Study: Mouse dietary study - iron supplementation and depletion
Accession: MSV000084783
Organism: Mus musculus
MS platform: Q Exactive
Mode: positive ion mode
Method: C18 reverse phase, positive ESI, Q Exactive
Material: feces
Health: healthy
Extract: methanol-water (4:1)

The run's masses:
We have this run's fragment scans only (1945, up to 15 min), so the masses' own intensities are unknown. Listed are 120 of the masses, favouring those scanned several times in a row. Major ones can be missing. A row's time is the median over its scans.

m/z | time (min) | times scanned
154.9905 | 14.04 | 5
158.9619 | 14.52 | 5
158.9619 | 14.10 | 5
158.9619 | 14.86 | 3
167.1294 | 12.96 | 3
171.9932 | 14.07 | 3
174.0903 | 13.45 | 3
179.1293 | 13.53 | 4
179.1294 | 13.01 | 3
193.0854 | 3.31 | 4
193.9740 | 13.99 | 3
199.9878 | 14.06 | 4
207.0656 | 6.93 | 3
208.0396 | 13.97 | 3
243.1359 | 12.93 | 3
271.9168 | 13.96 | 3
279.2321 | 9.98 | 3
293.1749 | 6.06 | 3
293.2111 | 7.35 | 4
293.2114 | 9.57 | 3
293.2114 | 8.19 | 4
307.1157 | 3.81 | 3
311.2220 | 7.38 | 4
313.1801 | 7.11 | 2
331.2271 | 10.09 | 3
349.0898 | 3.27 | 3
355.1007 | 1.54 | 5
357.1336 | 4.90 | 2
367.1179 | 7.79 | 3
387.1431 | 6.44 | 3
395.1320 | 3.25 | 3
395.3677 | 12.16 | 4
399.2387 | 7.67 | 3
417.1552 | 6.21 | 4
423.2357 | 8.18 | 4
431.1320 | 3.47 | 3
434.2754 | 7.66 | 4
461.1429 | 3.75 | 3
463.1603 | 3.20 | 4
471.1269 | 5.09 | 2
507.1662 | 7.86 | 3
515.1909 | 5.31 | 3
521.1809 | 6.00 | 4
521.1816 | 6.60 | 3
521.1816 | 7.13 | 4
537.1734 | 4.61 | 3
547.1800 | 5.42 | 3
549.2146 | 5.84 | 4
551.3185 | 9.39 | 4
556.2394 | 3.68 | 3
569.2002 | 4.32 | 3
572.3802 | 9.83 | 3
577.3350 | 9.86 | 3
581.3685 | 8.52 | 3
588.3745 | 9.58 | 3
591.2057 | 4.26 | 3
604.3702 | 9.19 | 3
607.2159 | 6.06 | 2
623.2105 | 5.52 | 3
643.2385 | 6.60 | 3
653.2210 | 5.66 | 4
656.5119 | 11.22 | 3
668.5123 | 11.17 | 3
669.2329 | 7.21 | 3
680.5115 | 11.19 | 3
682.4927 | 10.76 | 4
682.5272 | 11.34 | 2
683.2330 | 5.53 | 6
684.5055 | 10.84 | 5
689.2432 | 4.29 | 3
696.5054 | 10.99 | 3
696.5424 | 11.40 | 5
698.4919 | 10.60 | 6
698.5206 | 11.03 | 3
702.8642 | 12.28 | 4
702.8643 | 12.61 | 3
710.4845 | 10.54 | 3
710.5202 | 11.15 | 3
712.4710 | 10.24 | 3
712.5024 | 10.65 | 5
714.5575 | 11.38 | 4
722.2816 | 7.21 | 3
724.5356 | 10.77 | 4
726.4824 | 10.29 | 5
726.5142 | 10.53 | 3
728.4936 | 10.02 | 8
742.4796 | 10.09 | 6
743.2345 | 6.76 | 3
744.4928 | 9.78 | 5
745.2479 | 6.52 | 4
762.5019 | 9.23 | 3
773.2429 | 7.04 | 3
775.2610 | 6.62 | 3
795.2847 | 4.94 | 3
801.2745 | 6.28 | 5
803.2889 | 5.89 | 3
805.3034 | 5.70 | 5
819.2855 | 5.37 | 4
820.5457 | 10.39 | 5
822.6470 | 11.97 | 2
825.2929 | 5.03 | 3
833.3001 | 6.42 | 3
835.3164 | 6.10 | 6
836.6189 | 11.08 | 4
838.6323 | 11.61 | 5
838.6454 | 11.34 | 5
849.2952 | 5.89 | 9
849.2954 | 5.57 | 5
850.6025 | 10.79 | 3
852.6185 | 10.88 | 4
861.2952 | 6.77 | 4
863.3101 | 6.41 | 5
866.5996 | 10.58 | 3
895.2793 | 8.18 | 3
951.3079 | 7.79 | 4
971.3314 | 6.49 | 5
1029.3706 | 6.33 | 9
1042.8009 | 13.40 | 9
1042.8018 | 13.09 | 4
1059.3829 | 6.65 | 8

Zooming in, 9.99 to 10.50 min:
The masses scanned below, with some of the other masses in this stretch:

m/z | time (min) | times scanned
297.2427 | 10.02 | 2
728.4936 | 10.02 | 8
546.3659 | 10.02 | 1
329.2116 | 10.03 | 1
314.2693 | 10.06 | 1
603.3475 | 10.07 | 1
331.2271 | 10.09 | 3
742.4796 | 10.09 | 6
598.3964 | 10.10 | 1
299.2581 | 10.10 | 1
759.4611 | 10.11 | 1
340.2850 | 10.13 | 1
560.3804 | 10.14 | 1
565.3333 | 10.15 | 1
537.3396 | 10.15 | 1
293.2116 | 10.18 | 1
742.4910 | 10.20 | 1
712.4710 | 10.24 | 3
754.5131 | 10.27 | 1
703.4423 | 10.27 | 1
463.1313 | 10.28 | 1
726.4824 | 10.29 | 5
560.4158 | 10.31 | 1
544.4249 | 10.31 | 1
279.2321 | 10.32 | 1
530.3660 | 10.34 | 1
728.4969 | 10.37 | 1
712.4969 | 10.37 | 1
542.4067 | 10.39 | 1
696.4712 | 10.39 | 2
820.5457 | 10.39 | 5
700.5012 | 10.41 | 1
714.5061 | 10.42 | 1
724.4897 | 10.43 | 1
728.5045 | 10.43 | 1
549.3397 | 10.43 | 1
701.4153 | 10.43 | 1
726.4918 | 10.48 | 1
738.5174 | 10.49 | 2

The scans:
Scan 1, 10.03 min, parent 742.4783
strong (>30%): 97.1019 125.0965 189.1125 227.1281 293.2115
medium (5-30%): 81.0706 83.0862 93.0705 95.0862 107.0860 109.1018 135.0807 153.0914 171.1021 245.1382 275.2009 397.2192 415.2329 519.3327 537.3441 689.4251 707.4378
By mass alone: 171.1021 C9H15O3+, 135.0807 C9H11O+, 125.0965 C8H13O+, 109.1018 C8H13+, 107.0860 C8H11+, 97.1019 C7H13+, 95.0862 C7H11+, 93.0705 C7H9+, 83.0862 C6H11+, 81.0706 C6H9+.

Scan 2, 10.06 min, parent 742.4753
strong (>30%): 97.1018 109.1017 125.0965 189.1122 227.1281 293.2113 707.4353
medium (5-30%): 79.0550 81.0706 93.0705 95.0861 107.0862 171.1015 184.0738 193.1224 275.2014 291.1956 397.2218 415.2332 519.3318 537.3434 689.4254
Formula candidates: C39H68NO12+, score 0.68. If C39H68NO12+: assigned product ions: 537.3434 C30H49O8+, 519.3318 C30H47O7+, 415.2332 C21H35O8+, 293.2113 C18H29O3+, 291.1956 C18H27O3+, 275.2014 C18H27O2+, 227.1281 C12H19O4+, 193.1224 C12H17O2+, 189.1122 C9H17O4+, 171.1015 C9H15O3+, 125.0965 C8H13O+, 109.1017 C8H13+, 107.0862 C8H11+, 97.1018 C7H13+, 95.0861 C7H11+, 93.0705 C7H9+, 81.0706 C6H9+, 79.0550 C6H7+.

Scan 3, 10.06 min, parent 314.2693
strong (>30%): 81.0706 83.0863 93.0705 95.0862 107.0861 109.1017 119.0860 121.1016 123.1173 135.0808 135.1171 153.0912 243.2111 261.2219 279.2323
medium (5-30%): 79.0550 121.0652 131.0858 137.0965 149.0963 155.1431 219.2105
The ion is C18H36NO3+. Confidence 1.00.
Assigned peaks:
- 79.0550 = C6H7+
- 81.0706 = C6H9+
- 83.0863 = C6H11+
- 93.0705 = C7H9+
- 95.0862 = C7H11+
- 107.0861 = C8H11+
- 109.1017 = C8H13+
- 119.0860 = C9H11+
- 121.0652 = C8H9O+
- 121.1016 = C9H13+
- 123.1173 = C9H15+
- 131.0858 = C10H11+
- 135.0808 = C9H11O+
- 135.1171 = C10H15+
- 137.0965 = C9H13O+
- 149.0963 = C10H13O+
- 153.0912 = C9H13O2+
- 155.1431 = C10H19O+
- 219.2105 = C16H27+
- 243.2111 = C18H27+
- 261.2219 = C18H29O+ (2 H2O + NH3 lost)
- 279.2323 = C18H31O2+ (H2O + NH3 lost)

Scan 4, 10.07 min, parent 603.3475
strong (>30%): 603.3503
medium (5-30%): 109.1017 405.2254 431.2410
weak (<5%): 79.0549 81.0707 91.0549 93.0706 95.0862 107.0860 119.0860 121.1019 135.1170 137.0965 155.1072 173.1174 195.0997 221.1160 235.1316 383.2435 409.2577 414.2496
By mass alone: 155.1072 C9H15O2+, 135.1170 C10H15+, 119.0860 C9H11+, 109.1017 C8H13+, 107.0860 C8H11+, 95.0862 C7H11+, 93.0706 C7H9+, 81.0707 C6H9+, 79.0549 C6H7+.

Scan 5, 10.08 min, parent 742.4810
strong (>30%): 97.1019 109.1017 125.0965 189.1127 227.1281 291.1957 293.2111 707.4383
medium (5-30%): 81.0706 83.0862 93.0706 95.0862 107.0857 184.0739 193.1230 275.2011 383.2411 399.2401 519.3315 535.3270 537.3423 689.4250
By mass alone: 125.0965 C8H13O+, 109.1017 C8H13+, 107.0857 C8H11+, 97.1019 C7H13+, 95.0862 C7H11+, 93.0706 C7H9+, 83.0862 C6H11+, 81.0706 C6H9+.

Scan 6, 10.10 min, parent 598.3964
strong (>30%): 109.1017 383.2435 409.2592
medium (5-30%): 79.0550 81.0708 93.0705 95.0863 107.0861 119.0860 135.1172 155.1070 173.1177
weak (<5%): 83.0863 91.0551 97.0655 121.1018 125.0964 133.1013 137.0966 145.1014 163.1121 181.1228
Formula candidates: C32H56NO9+, score 0.63. If C32H56NO9+: assigned product ions: 409.2592 C23H37O6+, 383.2435 C21H35O6+, 173.1177 C9H17O3+, 155.1070 C9H15O2+, 145.1014 C11H13+, 137.0966 C9H13O+, 135.1172 C10H15+, 119.0860 C9H11+, 109.1017 C8H13+, 107.0861 C8H11+, 95.0863 C7H11+, 93.0705 C7H9+, 81.0708 C6H9+, 79.0550 C6H7+.

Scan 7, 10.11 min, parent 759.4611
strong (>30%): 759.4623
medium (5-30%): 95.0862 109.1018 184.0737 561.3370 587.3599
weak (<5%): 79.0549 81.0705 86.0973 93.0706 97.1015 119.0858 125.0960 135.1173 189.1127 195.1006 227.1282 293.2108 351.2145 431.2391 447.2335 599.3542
By mass alone: 135.1173 C10H15+, 119.0858 C9H11+, 109.1018 C8H13+, 97.1015 C7H13+, 95.0862 C7H11+, 93.0706 C7H9+, 81.0705 C6H9+, 79.0549 C6H7+.

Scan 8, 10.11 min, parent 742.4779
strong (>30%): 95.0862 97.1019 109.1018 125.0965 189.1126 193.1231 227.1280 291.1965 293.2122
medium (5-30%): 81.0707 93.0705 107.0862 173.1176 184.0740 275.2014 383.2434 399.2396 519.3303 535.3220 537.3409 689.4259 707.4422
Losses from the precursor: H2O + NH3 to 707.4422. By mass alone: 173.1176 C9H17O3+, 125.0965 C8H13O+, 109.1018 C8H13+, 107.0862 C8H11+, 97.1019 C7H13+, 95.0862 C7H11+, 93.0705 C7H9+.

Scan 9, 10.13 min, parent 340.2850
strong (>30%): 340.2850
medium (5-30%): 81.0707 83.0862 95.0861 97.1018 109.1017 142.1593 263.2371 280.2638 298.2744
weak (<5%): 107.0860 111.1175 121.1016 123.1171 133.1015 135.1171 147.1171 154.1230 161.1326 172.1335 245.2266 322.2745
The ion is C20H38NO3+. Confidence 1.00.
Assigned peaks:
- 81.0707 = C6H9+
- 83.0862 = C6H11+
- 95.0861 = C7H11+
- 97.1018 = C7H13+
- 107.0860 = C8H11+
- 109.1017 = C8H13+
- 111.1175 = C8H15+
- 121.1016 = C9H13+
- 123.1171 = C9H15+
- 133.1015 = C10H13+
- 135.1171 = C10H15+
- 142.1593 = C9H20N+
- 147.1171 = C11H15+
- 154.1230 = C9H16NO+
- 161.1326 = C12H17+
- 172.1335 = C9H18NO2+
- 245.2266 = C18H29+
- 263.2371 = C18H31O+ (C2H7NO2 lost)
- 280.2638 = C18H34NO+ (C2H4O2 lost)
- 298.2744 = C18H36NO2+ (C2H2O lost)
- 322.2745 = C20H36NO2+ (H2O lost)
- 340.2850 = C20H38NO3+ (precursor)

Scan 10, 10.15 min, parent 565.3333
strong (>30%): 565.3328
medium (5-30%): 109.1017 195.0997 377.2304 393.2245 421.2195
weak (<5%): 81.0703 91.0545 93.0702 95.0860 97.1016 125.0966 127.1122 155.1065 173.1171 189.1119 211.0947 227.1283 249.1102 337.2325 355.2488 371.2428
By mass alone: 127.1122 C8H15O+, 125.0966 C8H13O+, 109.1017 C8H13+, 97.1016 C7H13+, 95.0860 C7H11+, 93.0702 C7H9+, 91.0545 C7H7+, 81.0703 C6H9+.

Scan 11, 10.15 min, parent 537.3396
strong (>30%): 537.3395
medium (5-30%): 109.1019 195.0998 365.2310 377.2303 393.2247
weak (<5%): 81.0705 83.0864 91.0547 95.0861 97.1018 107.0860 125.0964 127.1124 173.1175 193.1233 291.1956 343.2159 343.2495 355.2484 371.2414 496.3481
By mass alone: 173.1175 C9H17O3+, 127.1124 C8H15O+, 125.0964 C8H13O+, 109.1019 C8H13+, 107.0860 C8H11+, 97.1018 C7H13+, 95.0861 C7H11+, 91.0547 C7H7+, 83.0864 C6H11+, 81.0705 C6H9+.

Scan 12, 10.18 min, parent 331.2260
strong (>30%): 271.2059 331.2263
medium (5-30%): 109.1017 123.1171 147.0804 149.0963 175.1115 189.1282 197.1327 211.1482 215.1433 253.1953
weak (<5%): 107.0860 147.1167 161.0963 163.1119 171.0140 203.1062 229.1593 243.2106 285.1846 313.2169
Level 3: related to the [M+H-H2O]+ ion of 7-hydroxy-1,4a-dimethyl-9-oxo-7-propan-2-yl-2,3,4,4b,5,6,10,10a-octahydrophenanthrene-1-carboxylic acid, CC(C)C1(O)C=C2C(=O)CC3C(C)(C(=O)O)CCCC3(C)C2CC1, with +CH2 (+14.0157 Da). That gives C21H31O3+. Likely change: one more CH2 (methylated form or homolog). The formula is firmer than the structure.
Assigned peaks:
- 107.0860 = C8H11+
- 109.1017 = C8H13+
- 123.1171 = C9H15+
- 147.0804 = C10H11O+
- 147.1167 = C11H15+
- 149.0963 = C10H13O+
- 161.0963 = C11H13O+
- 163.1119 = C11H15O+
- 175.1115 = C12H15O+
- 189.1282 = C13H17O+
- 197.1327 = C15H17+
- 211.1482 = C16H19+
- 215.1433 = C15H19O+
- 229.1593 = C16H21O+
- 243.2106 = C18H27+ (C3H4O3 lost)
- 253.1953 = C19H25+ (C2H6O3 lost)
- 271.2059 = C19H27O+ (C2H4O2 lost)
- 313.2169 = C21H29O2+ (H2O lost)
- 331.2263 = C21H31O3+ (precursor)

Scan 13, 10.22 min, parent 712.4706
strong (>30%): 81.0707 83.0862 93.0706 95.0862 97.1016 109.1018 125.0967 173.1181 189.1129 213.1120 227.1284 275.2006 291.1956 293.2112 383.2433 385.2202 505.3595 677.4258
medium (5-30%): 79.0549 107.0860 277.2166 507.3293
By mass alone: 173.1181 C9H17O3+, 125.0967 C8H13O+, 109.1018 C8H13+, 107.0860 C8H11+, 97.1016 C7H13+, 95.0862 C7H11+, 93.0706 C7H9+, 83.0862 C6H11+, 79.0549 C6H7+.

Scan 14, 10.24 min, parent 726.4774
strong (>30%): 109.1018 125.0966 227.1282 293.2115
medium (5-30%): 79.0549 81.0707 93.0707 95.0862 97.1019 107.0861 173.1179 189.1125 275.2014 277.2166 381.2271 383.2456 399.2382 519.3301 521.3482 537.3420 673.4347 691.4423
Losses from the precursor: H2O + NH3 to 691.4423. By mass alone: 173.1179 C9H17O3+, 125.0966 C8H13O+, 109.1018 C8H13+, 107.0861 C8H11+, 97.1019 C7H13+, 95.0862 C7H11+, 93.0707 C7H9+, 81.0707 C6H9+, 79.0549 C6H7+. Formula candidates: C37H69NNaO11+, score 0.09.

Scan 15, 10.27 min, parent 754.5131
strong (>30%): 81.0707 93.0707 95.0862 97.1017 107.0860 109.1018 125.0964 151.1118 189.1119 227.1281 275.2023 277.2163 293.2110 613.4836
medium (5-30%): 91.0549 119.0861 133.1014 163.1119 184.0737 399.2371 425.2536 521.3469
By mass alone: 163.1119 C11H15O+, 151.1118 C10H15O+, 133.1014 C10H13+, 125.0964 C8H13O+, 119.0861 C9H11+, 109.1018 C8H13+, 107.0860 C8H11+, 97.1017 C7H13+, 95.0862 C7H11+, 93.0707 C7H9+, 91.0549 C7H7+, 81.0707 C6H9+.

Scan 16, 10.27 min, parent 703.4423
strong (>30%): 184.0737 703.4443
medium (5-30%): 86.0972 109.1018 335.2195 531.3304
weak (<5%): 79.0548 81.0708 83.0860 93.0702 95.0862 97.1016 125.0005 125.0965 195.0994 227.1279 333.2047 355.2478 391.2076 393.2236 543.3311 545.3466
By mass alone: 109.1018 C8H13+, 95.0862 C7H11+, 86.0972 C5H12N+.

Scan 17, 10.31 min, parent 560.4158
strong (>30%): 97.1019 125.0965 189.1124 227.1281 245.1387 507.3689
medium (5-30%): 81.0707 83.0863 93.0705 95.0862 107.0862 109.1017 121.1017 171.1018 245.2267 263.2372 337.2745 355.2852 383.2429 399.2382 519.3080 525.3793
Tentative composition C30H58NO8+.
Assigned peaks:
- 81.0707 = C6H9+
- 83.0863 = C6H11+
- 93.0705 = C7H9+
- 95.0862 = C7H11+
- 97.1019 = C7H13+
- 107.0862 = C8H11+
- 109.1017 = C8H13+
- 121.1017 = C9H13+
- 125.0965 = C8H13O+
- 171.1018 = C9H15O3+
- 189.1124 = C9H17O4+
- 227.1281 = C12H19O4+
- 245.1387 = C12H21O5+
- 245.2267 = C18H29+
- 263.2372 = C18H31O+
- 337.2745 = C21H37O3+
- 355.2852 = C21H39O4+
- 507.3689 = C30H51O6+ (2 H2O + NH3 lost)
- 525.3793 = C30H53O7+ (H2O + NH3 lost)

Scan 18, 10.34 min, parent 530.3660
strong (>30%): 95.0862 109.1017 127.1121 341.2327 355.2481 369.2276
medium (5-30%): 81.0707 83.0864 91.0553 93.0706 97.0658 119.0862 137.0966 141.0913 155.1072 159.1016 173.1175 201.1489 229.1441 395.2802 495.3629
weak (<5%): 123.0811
By mass alone: 173.1175 C9H17O3+, 159.1016 C8H15O3+, 155.1072 C9H15O2+, 141.0913 C8H13O2+, 137.0966 C9H13O+, 127.1121 C8H15O+, 119.0862 C9H11+, 109.1017 C8H13+, 95.0862 C7H11+, 93.0706 C7H9+, 81.0707 C6H9+.

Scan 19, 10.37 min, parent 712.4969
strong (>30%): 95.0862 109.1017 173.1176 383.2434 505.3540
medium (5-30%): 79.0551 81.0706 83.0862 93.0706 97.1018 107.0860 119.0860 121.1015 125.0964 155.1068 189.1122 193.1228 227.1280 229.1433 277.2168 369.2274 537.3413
By mass alone: 173.1176 C9H17O3+, 155.1068 C9H15O2+, 125.0964 C8H13O+, 121.1015 C9H13+, 119.0860 C9H11+, 109.1017 C8H13+, 107.0860 C8H11+, 97.1018 C7H13+, 95.0862 C7H11+, 93.0706 C7H9+, 83.0862 C6H11+, 81.0706 C6H9+.

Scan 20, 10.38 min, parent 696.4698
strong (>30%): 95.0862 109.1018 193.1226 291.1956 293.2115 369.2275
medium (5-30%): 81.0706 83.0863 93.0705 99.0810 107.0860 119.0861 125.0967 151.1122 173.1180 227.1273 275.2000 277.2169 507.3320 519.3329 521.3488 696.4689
Formula candidates: C38H66NO10+, score 0.70. If C38H66NO10+: assigned ions: 521.3488 C30H49O7+, 519.3329 C30H47O7+, 507.3320 C29H47O7+, 369.2275 C20H33O6+, 293.2115 C18H29O3+, 291.1956 C18H27O3+, 277.2169 C18H29O2+, 193.1226 C12H17O2+, 173.1180 C9H17O3+, 151.1122 C10H15O+, 125.0967 C8H13O+, 119.0861 C9H11+, 109.1018 C8H13+, 107.0860 C8H11+, 99.0810 C6H11O+, 95.0862 C7H11+, 93.0705 C7H9+, 83.0863 C6H11+, 81.0706 C6H9+.

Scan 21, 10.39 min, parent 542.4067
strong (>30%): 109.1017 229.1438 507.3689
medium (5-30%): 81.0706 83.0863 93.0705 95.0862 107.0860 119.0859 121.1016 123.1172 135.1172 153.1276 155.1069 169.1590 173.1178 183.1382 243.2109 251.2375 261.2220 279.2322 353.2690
Tentative composition C30H56NO7+.
Assigned peaks:
- 81.0706 = C6H9+
- 83.0863 = C6H11+
- 93.0705 = C7H9+
- 95.0862 = C7H11+
- 107.0860 = C8H11+
- 109.1017 = C8H13+
- 119.0859 = C9H11+
- 121.1016 = C9H13+
- 123.1172 = C9H15+
- 135.1172 = C10H15+
- 153.1276 = C10H17O+
- 155.1069 = C9H15O2+
- 169.1590 = C11H21O+
- 173.1178 = C9H17O3+
- 183.1382 = C11H19O2+
- 229.1438 = C12H21O4+
- 243.2109 = C18H27+
- 251.2375 = C17H31O+
- 261.2220 = C18H29O+
- 279.2322 = C18H31O2+
- 353.2690 = C21H37O4+
- 507.3689 = C30H51O6+ (H2O + NH3 lost)

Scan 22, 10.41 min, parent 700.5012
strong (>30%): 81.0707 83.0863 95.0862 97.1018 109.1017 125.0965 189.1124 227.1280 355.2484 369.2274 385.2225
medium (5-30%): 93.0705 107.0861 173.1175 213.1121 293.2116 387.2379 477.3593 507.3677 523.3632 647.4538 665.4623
Tentative composition C38H70NO10+.
Assigned peaks:
- 81.0707 = C6H9+
- 83.0863 = C6H11+
- 93.0705 = C7H9+
- 95.0862 = C7H11+
- 97.1018 = C7H13+
- 107.0861 = C8H11+
- 109.1017 = C8H13+
- 125.0965 = C8H13O+
- 173.1175 = C9H17O3+
- 189.1124 = C9H17O4+
- 213.1121 = C11H17O4+
- 227.1280 = C12H19O4+
- 293.2116 = C18H29O3+
- 355.2484 = C20H35O5+
- 369.2274 = C20H33O6+
- 385.2225 = C20H33O7+
- 387.2379 = C20H35O7+
- 477.3593 = C29H49O5+
- 523.3632 = C30H51O7+
- 647.4538 = C38H63O8+ (2 H2O + NH3 lost)
- 665.4623 = C38H65O9+ (H2O + NH3 lost)

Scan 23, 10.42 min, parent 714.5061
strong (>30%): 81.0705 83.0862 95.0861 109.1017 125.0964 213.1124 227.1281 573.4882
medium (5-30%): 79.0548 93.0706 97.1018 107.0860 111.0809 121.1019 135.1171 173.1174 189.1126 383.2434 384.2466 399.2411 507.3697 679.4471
PE 34:3, C39H72NO8P, [M+H]+; phosphatidylethanolamine by its class-specific fragments.
Assigned peaks:
- 79.0548 = C6H7+
- 81.0705 = C6H9+
- 83.0862 = C6H11+
- 93.0706 = C7H9+
- 95.0861 = C7H11+
- 97.1018 = C7H13+
- 107.0860 = C8H11+
- 109.1017 = C8H13+
- 111.0809 = C7H11O+
- 121.1019 = C9H13+
- 125.0964 = C8H13O+
- 135.1171 = C10H15+
- 173.1174 = C9H17O3+
- 189.1126 = C9H17O4+
- 213.1124 = C11H17O4+
- 227.1281 = C12H19O4+
- 573.4882 = C37H65O4+

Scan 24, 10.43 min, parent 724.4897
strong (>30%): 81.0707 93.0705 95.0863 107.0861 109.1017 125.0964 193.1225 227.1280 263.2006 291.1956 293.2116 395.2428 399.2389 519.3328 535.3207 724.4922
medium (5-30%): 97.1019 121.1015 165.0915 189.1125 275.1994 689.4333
Tentative composition C38H72NNaO8P+.
Assigned peaks:
- 81.0707 = C6H9+
- 93.0705 = C7H9+
- 95.0863 = C7H11+
- 97.1019 = C7H13+
- 107.0861 = C8H11+
- 109.1017 = C8H13+
- 121.1015 = C9H13+
- 125.0964 = C8H13O+
- 165.0915 = C10H13O2+
- 189.1125 = C9H17O4+
- 193.1225 = C12H17O2+
- 227.1280 = C12H19O4+
- 263.2006 = C17H27O2+
- 275.1994 = C16H28NaO2+
- 291.1956 = C18H27O3+
- 293.2116 = C18H29O3+
- 724.4922 = C38H72NNaO8P+ (precursor)

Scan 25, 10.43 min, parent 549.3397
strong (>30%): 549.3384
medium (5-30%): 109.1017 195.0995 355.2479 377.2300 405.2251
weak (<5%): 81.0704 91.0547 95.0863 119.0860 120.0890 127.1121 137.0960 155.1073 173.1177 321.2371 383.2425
By mass alone: 173.1177 C9H17O3+, 155.1073 C9H15O2+, 127.1121 C8H15O+, 119.0860 C9H11+, 109.1017 C8H13+, 95.0863 C7H11+.

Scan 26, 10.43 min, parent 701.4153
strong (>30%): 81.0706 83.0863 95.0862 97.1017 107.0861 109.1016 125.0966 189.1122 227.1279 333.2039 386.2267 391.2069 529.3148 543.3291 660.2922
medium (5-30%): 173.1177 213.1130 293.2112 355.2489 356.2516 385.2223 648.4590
By mass alone: 173.1177 C9H17O3+, 125.0966 C8H13O+, 109.1016 C8H13+, 107.0861 C8H11+, 97.1017 C7H13+, 95.0862 C7H11+, 83.0863 C6H11+, 81.0706 C6H9+.

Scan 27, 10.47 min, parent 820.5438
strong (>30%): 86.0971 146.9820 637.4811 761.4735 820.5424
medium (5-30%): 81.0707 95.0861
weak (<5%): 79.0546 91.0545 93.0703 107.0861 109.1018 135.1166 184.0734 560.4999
Ion C44H80NNaO9P+, likely [M+Na]+ of C44H80NO9P; structure open. Confidence 0.73.
Assigned peaks:
- 81.0707 = C6H9+
- 86.0971 = C5H12N+
- 93.0703 = C7H9+
- 95.0861 = C7H11+
- 146.9820 = C2H5NaO4P+
- 761.4735 = C41H71NaO9P+ (C3H9N lost)
- 820.5424 = C44H80NNaO9P+ (precursor)

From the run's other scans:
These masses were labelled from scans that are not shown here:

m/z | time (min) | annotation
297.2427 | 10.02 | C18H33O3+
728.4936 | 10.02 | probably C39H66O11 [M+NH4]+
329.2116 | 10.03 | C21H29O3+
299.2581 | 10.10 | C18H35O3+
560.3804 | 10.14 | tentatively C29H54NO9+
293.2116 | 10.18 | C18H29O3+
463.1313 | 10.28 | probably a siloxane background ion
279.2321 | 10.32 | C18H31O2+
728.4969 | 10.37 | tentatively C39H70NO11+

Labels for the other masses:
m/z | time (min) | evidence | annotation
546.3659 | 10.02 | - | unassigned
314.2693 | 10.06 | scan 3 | C18H36NO3+
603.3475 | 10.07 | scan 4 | unassigned
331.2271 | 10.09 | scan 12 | C21H31O3+
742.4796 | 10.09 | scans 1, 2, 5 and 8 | unassigned
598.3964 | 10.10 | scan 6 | unassigned
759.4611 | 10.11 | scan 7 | unassigned
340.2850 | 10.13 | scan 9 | C20H38NO3+
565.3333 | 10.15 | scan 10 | unassigned
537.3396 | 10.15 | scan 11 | unassigned
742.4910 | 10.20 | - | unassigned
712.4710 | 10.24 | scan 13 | unassigned
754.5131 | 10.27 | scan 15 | unassigned
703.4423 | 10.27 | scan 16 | unassigned
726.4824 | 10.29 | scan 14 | unassigned
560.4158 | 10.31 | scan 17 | tentatively C30H58NO8+
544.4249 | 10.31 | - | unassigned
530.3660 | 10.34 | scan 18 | unassigned
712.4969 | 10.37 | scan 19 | unassigned
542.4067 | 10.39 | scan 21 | tentatively C30H56NO7+
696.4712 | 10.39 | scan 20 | unassigned
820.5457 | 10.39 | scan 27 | probably C44H80NO9P [M+Na]+
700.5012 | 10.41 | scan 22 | tentatively C38H70NO10+
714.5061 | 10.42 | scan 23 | PE 34:3, C39H72NO8P [M+H]+
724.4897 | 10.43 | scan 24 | tentatively C38H72NNaO8P+
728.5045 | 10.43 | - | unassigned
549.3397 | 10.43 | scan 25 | unassigned
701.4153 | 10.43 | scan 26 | unassigned
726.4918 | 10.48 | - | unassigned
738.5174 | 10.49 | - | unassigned